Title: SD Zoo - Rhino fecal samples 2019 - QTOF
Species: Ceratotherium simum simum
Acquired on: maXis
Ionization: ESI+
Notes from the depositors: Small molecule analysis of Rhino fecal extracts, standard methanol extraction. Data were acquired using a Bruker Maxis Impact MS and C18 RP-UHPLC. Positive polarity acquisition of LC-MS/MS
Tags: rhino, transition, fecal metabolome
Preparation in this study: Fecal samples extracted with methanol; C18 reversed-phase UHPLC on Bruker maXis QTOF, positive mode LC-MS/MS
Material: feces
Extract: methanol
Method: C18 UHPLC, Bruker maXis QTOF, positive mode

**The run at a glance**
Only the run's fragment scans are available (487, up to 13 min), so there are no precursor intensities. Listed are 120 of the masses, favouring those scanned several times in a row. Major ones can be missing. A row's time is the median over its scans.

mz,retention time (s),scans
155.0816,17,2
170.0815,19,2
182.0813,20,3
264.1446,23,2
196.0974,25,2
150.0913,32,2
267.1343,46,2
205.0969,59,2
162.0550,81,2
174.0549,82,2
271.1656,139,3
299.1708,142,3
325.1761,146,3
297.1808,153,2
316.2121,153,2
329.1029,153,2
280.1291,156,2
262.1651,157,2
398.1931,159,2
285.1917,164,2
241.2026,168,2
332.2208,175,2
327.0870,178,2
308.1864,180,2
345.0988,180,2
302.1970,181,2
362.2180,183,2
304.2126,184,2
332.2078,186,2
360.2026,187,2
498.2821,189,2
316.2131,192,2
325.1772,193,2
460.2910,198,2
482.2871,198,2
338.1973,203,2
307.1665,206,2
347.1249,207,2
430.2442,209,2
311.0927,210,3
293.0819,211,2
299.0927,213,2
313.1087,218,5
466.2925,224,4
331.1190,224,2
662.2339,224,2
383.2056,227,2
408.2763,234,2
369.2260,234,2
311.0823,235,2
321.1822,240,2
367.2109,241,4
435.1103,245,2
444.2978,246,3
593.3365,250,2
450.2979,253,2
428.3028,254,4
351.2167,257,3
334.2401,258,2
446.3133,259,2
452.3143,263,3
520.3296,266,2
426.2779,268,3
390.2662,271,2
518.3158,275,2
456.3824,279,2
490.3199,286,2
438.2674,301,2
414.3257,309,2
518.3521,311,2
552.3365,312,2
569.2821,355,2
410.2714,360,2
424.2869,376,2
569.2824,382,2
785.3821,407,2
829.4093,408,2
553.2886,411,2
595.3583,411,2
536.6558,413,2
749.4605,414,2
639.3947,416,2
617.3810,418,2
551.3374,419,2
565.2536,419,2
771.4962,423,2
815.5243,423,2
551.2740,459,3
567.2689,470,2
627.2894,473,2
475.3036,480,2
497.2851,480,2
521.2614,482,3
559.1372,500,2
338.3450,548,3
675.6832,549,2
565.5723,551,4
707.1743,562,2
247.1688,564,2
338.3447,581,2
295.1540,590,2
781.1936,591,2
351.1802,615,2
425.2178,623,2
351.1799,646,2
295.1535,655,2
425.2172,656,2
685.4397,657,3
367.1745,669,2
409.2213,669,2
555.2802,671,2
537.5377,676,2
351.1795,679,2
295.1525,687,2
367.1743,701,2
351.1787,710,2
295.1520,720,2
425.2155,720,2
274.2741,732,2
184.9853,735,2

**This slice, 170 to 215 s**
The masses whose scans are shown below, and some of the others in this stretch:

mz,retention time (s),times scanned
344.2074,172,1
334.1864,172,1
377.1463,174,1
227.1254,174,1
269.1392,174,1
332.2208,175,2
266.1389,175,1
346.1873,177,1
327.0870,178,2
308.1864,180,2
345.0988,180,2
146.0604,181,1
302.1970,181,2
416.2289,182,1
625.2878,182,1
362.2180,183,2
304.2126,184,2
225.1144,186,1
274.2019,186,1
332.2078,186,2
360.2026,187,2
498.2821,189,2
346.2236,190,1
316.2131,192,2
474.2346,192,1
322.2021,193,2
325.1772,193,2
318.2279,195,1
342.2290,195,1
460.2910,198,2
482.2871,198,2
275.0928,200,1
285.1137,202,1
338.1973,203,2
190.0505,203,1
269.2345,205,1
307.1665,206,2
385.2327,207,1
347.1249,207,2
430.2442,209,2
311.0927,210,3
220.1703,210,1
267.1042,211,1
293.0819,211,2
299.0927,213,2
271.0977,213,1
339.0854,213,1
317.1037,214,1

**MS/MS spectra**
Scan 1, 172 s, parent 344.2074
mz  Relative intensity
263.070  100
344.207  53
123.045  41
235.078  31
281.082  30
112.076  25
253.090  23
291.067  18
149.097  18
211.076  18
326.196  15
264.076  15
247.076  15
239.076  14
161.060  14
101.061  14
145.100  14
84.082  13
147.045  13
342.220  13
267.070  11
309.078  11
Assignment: Probably not a sample metabolite as such: calcium adduct ion, CaC17H36O2S+.

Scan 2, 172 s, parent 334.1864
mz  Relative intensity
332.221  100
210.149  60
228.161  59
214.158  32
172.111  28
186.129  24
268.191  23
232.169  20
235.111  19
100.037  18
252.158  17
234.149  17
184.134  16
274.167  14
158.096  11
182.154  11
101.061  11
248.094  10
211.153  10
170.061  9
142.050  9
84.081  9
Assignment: Losses from the precursor: C2H4O2 to 274.167. By mass alone: 142.050 C6H8NO3+, 101.061 C5H9O2+, 84.081 C5H10N+. No confident formula. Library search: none.

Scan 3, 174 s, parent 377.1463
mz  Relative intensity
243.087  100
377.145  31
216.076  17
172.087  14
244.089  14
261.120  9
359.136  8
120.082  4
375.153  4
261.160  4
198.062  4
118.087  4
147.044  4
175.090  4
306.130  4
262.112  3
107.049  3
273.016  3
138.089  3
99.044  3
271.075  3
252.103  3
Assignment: Likely Riboflavin, Cc1cc2nc3c(=O)[nH]c(=O)nc-3n(CC(O)C(O)C(O)CO)c2cc1C (C17H20N4O6, [M+H]+). Likely class: Pteridines and derivatives.
Annotated peaks: 120.082 C8H10N+; 172.087 C10H10N3+; 216.076 C11H10N3O2+ (loss of C6H11NO4); 261.120 C9H17N4O5+ (loss of C8H4O); 261.160 C15H21N2O2+ (loss of C2N2O4); 359.136 C17H19N4O5+ (loss of H2O); 377.145 C17H21N4O6+ precursor
Structure candidates for C17H20N4O6 [M+H]+, most likely first: Riboflavin, Cc1cc2nc3c(=O)[nH]c(=O)nc-3n(CC(O)C(O)C(O)CO)c2cc1C: 89%; not listed: 11%

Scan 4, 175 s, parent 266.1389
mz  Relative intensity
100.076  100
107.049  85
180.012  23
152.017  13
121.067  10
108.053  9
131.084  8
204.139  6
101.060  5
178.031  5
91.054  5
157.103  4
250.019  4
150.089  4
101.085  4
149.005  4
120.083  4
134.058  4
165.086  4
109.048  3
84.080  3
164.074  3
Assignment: Composition C14H20NO4+; not identified further. This scan alone may not settle the call.
Annotated peaks: 91.054 C7H7+ (loss of C7H13NO4); 100.076 C5H10NO+ (loss of C9H10O3); 101.060 C5H9O2+ (loss of C9H11NO2); 107.049 C7H7O+ (loss of C7H13NO3); 131.084 C10H11+ (loss of C4H9NO4); 157.103 C12H13+ (loss of C2H7NO4); 204.139 C13H18NO+ (loss of CH2O3)

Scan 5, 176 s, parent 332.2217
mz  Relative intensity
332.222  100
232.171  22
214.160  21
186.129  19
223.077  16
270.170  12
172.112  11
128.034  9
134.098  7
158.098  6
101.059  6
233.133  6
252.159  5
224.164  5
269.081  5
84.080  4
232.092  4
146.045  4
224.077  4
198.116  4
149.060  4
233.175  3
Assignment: Ion formula probably C20H30NO3+. This scan alone may not settle the call.
Annotated peaks: 84.080 C5H10N+; 101.059 C5H9O2+; 128.034 C5H6NO3+; 134.098 C9H12N+ (loss of C11H18O3); 149.060 C9H9O2+ (loss of C11H21NO); 158.098 C11H12N+ (loss of C9H18O3); 172.112 C12H14N+ (loss of C8H16O3); 186.129 C13H16N+ (loss of C7H14O3); 214.160 C15H20N+ (loss of C5H10O3); 224.164 C13H22NO2+ (loss of C7H8O); 232.171 C15H22NO+ (loss of C5H8O2); 233.133 C18H17+; 252.159 C14H22NO3+ (loss of C6H8); 332.222 C20H30NO3+ precursor

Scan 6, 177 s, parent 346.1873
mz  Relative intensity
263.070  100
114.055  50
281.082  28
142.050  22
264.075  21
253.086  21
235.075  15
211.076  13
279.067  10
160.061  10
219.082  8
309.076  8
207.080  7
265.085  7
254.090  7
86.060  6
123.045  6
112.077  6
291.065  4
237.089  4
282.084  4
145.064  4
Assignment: Likely metal adduct ion.

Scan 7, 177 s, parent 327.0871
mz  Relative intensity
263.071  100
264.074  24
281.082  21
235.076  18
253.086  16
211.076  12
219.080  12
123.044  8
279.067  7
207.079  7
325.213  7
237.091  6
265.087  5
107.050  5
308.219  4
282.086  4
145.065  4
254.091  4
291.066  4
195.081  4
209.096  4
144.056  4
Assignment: Likely formula C18H14O6 ([M+H]+, ion C18H15O6+).
Annotated peaks: 107.050 C7H7O+; 123.044 C7H7O2+; 145.065 C10H9O+ (loss of C8H6O5); 211.076 C14H11O2+ (loss of C4H4O4); 219.080 C16H11O+ (loss of C2H4O5); 235.076 C16H11O2+ (loss of C2H4O4); 237.091 C16H13O2+ (loss of C2H2O4); 253.086 C16H13O3+ (loss of C2H2O3); 263.071 C17H11O3+ (loss of CH2O2 + H2O); 265.087 C17H13O3+ (loss of CH2O3); 279.067 C17H11O4+ (loss of CH4O2); 281.082 C17H13O4+ (loss of CH2O2)

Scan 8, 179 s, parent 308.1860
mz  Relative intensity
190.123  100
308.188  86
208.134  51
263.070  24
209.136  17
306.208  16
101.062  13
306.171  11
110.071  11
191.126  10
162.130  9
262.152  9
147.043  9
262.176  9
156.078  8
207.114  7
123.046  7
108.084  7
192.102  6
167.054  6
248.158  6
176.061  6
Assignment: Likely formula C17H25NO4 ([M+H]+, ion C17H26NO4+).
Annotated peaks: 147.043 C9H7O2+ (loss of C8H19NO2); 190.123 C12H16NO+ (loss of C5H10O3); 192.102 C11H14NO2+ (loss of C6H12O2); 208.134 C12H18NO2+ (loss of C5H8O2); 308.188 C17H26NO4+ precursor

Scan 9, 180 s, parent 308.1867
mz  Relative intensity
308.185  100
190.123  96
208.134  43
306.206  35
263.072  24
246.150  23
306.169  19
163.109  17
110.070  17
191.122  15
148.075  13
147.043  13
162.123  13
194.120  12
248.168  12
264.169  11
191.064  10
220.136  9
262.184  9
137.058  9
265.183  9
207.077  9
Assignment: Likely formula C17H25NO4 ([M+H]+, ion C17H26NO4+).
Annotated peaks: 147.043 C9H7O2+ (loss of C8H19NO2); 148.075 C9H10NO+ (loss of C8H16O3); 190.123 C12H16NO+ (loss of C5H10O3); 208.134 C12H18NO2+ (loss of C5H8O2); 246.150 C15H20NO2+ (loss of C2H6O2); 308.185 C17H26NO4+ precursor

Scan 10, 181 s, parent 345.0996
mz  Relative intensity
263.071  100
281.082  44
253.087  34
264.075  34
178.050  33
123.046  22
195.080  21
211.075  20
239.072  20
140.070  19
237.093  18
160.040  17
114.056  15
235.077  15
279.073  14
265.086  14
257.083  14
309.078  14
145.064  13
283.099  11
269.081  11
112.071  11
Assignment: Ion formula probably C18H17O7+.
Annotated peaks: 145.064 C10H9O+; 195.080 C14H11O+ (loss of C4H6O6); 211.075 C14H11O2+ (loss of C4H6O5); 235.077 C16H11O2+ (loss of C2H6O5); 237.093 C16H13O2+ (loss of C2H4O5); 239.072 C15H11O3+ (loss of C3H6O4); 253.087 C16H13O3+ (loss of C2H4O4); 257.083 C15H13O4+ (loss of C3H4O3); 263.071 C17H11O3+; 265.086 C17H13O3+ (loss of CH4O4); 269.081 C16H13O4+ (loss of C2H4O3); 281.082 C17H13O4+ (loss of CH2O2 + H2O); 283.099 C17H15O4+ (loss of CH2O3); 309.078 C18H13O5+ (loss of 2 H2O)

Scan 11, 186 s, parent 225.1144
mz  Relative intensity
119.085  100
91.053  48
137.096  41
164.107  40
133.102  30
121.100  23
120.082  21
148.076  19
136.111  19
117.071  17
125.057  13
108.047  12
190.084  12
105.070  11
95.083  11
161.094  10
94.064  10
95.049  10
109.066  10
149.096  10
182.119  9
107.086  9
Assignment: By mass alone: 133.102 C10H13+, 107.086 C8H11+, 105.070 C8H9+. Ranked ion formulas (unconfirmed): C13H13N4+ 0.31. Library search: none.

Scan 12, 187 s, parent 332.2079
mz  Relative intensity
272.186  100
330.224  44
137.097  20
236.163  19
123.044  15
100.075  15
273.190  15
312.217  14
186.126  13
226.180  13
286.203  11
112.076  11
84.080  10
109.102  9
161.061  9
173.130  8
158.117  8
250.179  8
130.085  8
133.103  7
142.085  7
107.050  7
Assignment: Ion formula probably C16H30NO6+. This scan alone may not settle the call.
Annotated peaks: 84.080 C5H10N+; 100.075 C5H10NO+; 107.050 C7H7O+; 109.102 C8H13+; 112.076 C6H10NO+; 123.044 C7H7O2+; 130.085 C6H12NO2+; 137.097 C9H13O+ (loss of C7H17NO5); 142.085 C7H12NO2+ (loss of C9H18O4); 158.117 C8H16NO2+ (loss of C8H14O4); 161.061 C10H9O2+; 226.180 C13H24NO2+ (loss of C3H6O4); 236.163 C14H22NO2+; 250.179 C15H24NO2+; 272.186 C14H26NO4+ (loss of C2H4O2); 286.203 C15H28NO4+ (loss of CH2O2)

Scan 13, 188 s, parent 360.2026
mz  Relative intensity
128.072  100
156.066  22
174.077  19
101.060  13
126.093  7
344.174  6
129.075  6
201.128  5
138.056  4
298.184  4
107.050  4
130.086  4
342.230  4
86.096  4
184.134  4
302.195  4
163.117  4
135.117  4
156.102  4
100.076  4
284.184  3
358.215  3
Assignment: Likely formula C17H29NO7 ([M+H]+, ion C17H30NO7+).
Annotated peaks: 101.060 C5H9O2+; 107.050 C7H7O+; 126.093 C7H12NO+; 128.072 C6H10NO2+; 130.086 C6H12NO2+; 138.056 C7H8NO2+; 156.066 C7H10NO3+; 174.077 C7H12NO4+ (loss of C10H18O3); 201.128 C14H17O+; 344.174 C16H26NO7+ (loss of CH4)

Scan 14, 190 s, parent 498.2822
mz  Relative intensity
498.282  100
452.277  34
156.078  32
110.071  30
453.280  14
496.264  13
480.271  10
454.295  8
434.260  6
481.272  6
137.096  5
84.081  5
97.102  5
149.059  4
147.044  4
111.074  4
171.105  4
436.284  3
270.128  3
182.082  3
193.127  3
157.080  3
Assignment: Losses from the precursor: H2O to 480.271, CO2 to 454.295, CH2O2 to 452.277. Ranked ion formulas (unconfirmed): C24H40N3O8+ 0.64. The first would be C24H39N3O8 as [M+H]+. Under C24H40N3O8+: assigned ions: 480.271 C24H38N3O7+, 454.295 C23H40N3O6+, 452.277 C23H38N3O6+, 436.284 C23H38N3O5+, 182.082 C9H12NO3+, 156.078 C6H10N3O2+, 149.059 C9H9O2+, 147.044 C9H7O2+, 137.096 C9H13O+, 110.071 C5H8N3+, 97.102 C7H13+, 84.081 C5H10N+. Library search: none.

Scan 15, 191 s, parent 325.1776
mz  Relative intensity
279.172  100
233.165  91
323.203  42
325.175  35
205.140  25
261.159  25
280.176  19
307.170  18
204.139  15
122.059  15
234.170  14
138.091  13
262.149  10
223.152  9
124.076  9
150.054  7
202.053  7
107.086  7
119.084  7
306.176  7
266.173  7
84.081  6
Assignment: Likely formula C16H24N2O5 ([M+H]+, ion C16H25N2O5+).
Annotated peaks: 84.081 C5H10N+; 107.086 C8H11+; 124.076 C7H10NO+; 138.091 C8H12NO+ (loss of C8H13NO4); 150.054 C8H8NO2+ (loss of C8H17NO3); 204.139 C13H18NO+ (loss of C3H7NO4); 233.165 C14H21N2O+ (loss of C2H4O4); 261.159 C15H21N2O2+ (loss of CH2O2 + H2O); 279.172 C15H23N2O3+ (loss of CH2O2); 325.175 C16H25N2O5+ precursor

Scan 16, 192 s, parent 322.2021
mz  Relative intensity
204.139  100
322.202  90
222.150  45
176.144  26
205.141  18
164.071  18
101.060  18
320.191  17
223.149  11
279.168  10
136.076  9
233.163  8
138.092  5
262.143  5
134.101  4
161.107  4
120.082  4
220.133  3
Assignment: Ion formula probably C18H28NO4+.
Annotated peaks: 101.060 C5H9O2+; 136.076 C8H10NO+ (loss of C10H18O3); 138.092 C8H12NO+ (loss of C10H16O3); 164.071 C9H10NO2+ (loss of C9H18O2); 176.144 C12H18N+ (loss of C6H10O4); 204.139 C13H18NO+ (loss of C5H10O3); 222.150 C13H20NO2+ (loss of C5H8O2); 223.149 C17H19+; 262.143 C15H20NO3+ (loss of C3H8O); 322.202 C18H28NO4+ precursor
Structure candidates for C18H27NO4 [M+H]+, most likely first: CCCCCCC1=CC(=NOC(=O)CCCOC)C(C)=CC1=O: 12%; not listed: 88%

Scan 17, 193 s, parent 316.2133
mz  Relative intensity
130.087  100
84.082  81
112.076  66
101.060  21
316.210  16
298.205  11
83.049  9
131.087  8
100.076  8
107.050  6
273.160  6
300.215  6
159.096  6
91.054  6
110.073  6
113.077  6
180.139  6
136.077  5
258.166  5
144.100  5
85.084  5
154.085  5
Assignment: Ion formula probably C16H30NO5+.
Annotated peaks: 83.049 C5H7O+; 84.082 C5H10N+; 91.054 C7H7+; 100.076 C5H10NO+; 101.060 C5H9O2+; 107.050 C7H7O+; 112.076 C6H10NO+; 130.087 C6H12NO2+ (loss of C10H18O3); 131.087 C10H11+; 136.077 C8H10NO+; 154.085 C8H12NO2+ (loss of C8H18O3); 180.139 C11H18NO+ (loss of C5H12O4); 316.210 C16H30NO5+ precursor

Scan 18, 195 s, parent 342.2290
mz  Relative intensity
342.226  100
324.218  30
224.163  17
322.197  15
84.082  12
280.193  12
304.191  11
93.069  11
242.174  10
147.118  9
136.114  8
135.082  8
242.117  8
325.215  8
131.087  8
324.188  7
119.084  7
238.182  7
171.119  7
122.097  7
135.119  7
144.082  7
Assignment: Ion formula probably C18H32NO5+. The call may need more than this one scan.
Annotated peaks: 84.082 C5H10N+; 93.069 C7H9+; 122.097 C8H12N+; 131.087 C10H11+; 135.082 C9H11O+; 144.082 C10H10N+; 147.118 C11H15+ (loss of C7H17NO5); 224.163 C13H22NO2+ (loss of C5H10O3); 238.182 C14H24NO2+ (loss of C4H8O3); 242.174 C13H24NO3+ (loss of C5H8O2); 280.193 C16H26NO3+ (loss of C2H6O2); 324.218 C18H30NO4+ (loss of H2O); 342.226 C18H32NO5+ precursor

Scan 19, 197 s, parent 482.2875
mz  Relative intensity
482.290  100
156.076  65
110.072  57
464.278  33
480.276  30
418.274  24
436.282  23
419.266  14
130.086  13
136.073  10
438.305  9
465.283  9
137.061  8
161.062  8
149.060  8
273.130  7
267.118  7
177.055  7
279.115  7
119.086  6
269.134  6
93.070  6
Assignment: Losses from the precursor: H2O to 464.278, CH2O2 to 436.282, CH2O2 + H2O to 418.274. By mass alone: 119.086 C9H11+, 93.070 C7H9+. No confident formula. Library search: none.

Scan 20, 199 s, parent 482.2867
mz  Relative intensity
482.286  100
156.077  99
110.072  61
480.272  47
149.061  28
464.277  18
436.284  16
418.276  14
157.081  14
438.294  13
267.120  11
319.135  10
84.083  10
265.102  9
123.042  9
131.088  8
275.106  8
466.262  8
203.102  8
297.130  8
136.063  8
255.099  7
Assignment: Losses from the precursor: H2O to 464.277, CO2 to 438.294, CH2O2 to 436.284. No confident formula. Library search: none.

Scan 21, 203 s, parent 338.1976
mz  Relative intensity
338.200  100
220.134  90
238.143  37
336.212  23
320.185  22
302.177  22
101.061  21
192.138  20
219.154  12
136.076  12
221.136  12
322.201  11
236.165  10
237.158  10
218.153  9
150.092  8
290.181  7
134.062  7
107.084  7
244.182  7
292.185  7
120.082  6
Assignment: Likely formula C18H27NO5 ([M+H]+, ion C18H28NO5+). This scan alone may not settle the call.
Annotated peaks: 101.061 C5H9O2+; 120.082 C8H10N+; 136.076 C8H10NO+; 150.092 C9H12NO+ (loss of C9H16O4); 192.138 C12H18NO+ (loss of C6H10O4); 218.153 C14H20NO+ (loss of C4H8O4); 220.134 C13H18NO2+ (loss of C5H10O3); 236.165 C14H22NO2+ (loss of C4H6O3); 238.143 C13H20NO3+ (loss of C5H8O2); 302.177 C18H24NO3+ (loss of 2 H2O); 320.185 C18H26NO4+ (loss of H2O); 338.200 C18H28NO5+ precursor

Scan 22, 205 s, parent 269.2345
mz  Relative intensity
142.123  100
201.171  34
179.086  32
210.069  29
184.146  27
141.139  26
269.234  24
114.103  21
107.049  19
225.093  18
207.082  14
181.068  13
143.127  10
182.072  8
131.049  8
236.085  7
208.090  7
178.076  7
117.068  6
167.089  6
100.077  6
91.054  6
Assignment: Ion formula probably C14H29N4O+.
Annotated peaks: 91.054 C7H7+; 100.077 C5H10NO+ (loss of C9H19N3); 107.049 C7H7O+; 114.103 C5H12N3+ (loss of C9H17NO); 131.049 C9H7O+; 141.139 C8H17N2+ (loss of C6H12N2O); 142.123 C8H16NO+ (loss of C6H13N3); 184.146 C9H18N3O+ (loss of C5H11N); 201.171 C9H21N4O+ (loss of C5H8); 269.234 C14H29N4O+ precursor

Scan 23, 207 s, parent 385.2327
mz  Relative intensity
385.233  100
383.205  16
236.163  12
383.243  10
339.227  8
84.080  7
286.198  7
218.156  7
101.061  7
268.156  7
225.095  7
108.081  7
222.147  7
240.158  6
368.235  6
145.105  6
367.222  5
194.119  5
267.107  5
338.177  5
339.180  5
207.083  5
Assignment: Losses from the precursor: H2O to 367.222, CH2O2 to 339.227. By mass alone: 108.081 C7H10N+, 101.061 C5H9O2+, 84.080 C5H10N+. Often a marker: 84.080 (lysine or pipecolate immonium); isomers are possible. No confident formula. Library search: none.

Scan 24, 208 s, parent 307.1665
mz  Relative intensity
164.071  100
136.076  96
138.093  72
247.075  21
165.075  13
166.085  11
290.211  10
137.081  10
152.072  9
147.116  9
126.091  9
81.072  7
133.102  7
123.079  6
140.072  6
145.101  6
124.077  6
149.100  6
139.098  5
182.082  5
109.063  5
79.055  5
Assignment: Ion formula probably C16H23N2O4+. This scan alone may not settle the call.
Annotated peaks: 79.055 C6H7+; 124.077 C7H10NO+ (loss of C9H13NO3); 126.091 C7H12NO+ (loss of C9H11NO3); 133.102 C10H13+ (loss of C6H10N2O4); 136.076 C8H10NO+ (loss of C8H13NO3); 145.101 C11H13+ (loss of C5H10N2O4); 147.116 C11H15+ (loss of C5H8N2O4); 152.072 C8H10NO2+ (loss of C8H13NO2); 164.071 C9H10NO2+ (loss of C7H13NO2); 182.082 C9H12NO3+ (loss of C7H11NO)

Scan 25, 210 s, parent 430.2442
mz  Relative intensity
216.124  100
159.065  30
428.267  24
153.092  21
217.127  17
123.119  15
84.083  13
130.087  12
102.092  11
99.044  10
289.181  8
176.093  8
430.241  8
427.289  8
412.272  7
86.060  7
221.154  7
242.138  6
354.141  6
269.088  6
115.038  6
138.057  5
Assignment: Likely COC(=O)CCC(=O)OCCN1C(C)(C)CC(OC(=O)CCC(=O)OC)CC1(C)C (C21H35NO8, [M+H]+). This scan alone may not settle the call.
Annotated peaks: 86.060 C4H8NO+; 99.044 C5H7O2+; 102.092 C5H12NO+; 130.087 C6H12NO2+; 153.092 C9H13O2+; 159.065 C7H11O4+ (*CCOC(=O)CCC(=O)OC); 176.093 C7H14NO4+; 216.124 C10H18NO4+; 221.154 C14H21O2+; 242.138 C12H20NO4+ (loss of C9H16O4); 289.181 C18H25O3+; 430.241 C21H36NO8+ precursor
Structure candidates for C21H35NO8 [M+H]+, most likely first: COC(=O)CCC(=O)OCCN1C(C)(C)CC(OC(=O)CCC(=O)OC)CC1(C)C: 73%; not listed: 27%

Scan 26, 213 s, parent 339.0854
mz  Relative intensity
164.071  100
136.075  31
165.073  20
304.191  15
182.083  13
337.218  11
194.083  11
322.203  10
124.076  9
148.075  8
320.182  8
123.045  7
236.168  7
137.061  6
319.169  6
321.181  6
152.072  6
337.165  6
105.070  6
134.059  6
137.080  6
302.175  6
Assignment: Composition C17H16NaO6+; not identified further. Another ion of the same compound would help confirm this. Much of the strong signal is not assigned to this ion.

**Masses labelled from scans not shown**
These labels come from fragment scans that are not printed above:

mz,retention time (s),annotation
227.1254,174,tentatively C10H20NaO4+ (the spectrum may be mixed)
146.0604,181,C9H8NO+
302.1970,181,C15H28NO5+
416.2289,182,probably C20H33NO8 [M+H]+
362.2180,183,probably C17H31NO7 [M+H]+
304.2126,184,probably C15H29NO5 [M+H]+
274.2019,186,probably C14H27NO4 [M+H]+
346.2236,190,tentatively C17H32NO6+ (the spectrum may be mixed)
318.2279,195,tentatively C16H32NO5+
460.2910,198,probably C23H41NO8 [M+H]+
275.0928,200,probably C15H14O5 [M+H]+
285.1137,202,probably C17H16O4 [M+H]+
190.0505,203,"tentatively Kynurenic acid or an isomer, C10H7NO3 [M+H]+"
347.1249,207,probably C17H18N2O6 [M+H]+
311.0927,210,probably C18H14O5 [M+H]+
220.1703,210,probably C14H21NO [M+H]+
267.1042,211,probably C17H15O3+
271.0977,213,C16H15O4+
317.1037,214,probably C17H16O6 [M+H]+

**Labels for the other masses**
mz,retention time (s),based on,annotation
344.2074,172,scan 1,probably a calcium adduct ion
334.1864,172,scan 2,unknown
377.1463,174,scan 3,"likely Riboflavin, C17H20N4O6 [M+H]+"
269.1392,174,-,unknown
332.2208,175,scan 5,tentatively C20H30NO3+
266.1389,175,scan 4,probably C14H20NO4+
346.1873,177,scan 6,probably a metal adduct ion
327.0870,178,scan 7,probably C18H14O6 [M+H]+
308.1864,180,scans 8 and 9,probably C17H25NO4 [M+H]+
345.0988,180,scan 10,tentatively C18H17O7+
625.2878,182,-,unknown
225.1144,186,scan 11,unknown
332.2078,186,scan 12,tentatively C16H30NO6+
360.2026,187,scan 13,probably C17H29NO7 [M+H]+
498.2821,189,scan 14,unknown
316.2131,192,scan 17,tentatively C16H30NO5+
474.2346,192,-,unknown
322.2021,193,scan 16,tentatively C18H28NO4+
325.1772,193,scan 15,probably C16H24N2O5 [M+H]+
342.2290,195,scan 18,tentatively C18H32NO5+
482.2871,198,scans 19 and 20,unknown
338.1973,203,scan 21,probably C18H27NO5 [M+H]+
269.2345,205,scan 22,tentatively C14H29N4O+
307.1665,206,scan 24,tentatively C16H23N2O4+
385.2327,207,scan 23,unknown
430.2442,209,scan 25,"likely COC(=O)CCC(=O)OCCN1C(C)(C)CC(OC(=O)CCC(=O)OC)CC1(C)C, C21H35NO8 [M+H]+, usually a lab contaminant"
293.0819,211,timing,probably [M+H-H2O]+ of the molecule that gives 311.0927 (C18H14O5)
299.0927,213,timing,probably [M+H-H2O]+ of the molecule that gives 317.1037 (C17H16O6)
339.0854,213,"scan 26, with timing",probably [M+Na]+ of the molecule that gives 317.1037 (C17H16O6)

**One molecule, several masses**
- At 210 s, 2 masses probably come from one molecule, C18H14O5: 311.0927 [M+H]+ and 293.0819 [M+H-H2O]+.
- At 214 s, 3 masses probably come from one molecule, C17H16O6: 317.1037 [M+H]+, 339.0854 [M+Na]+ and 299.0927 [M+H-H2O]+.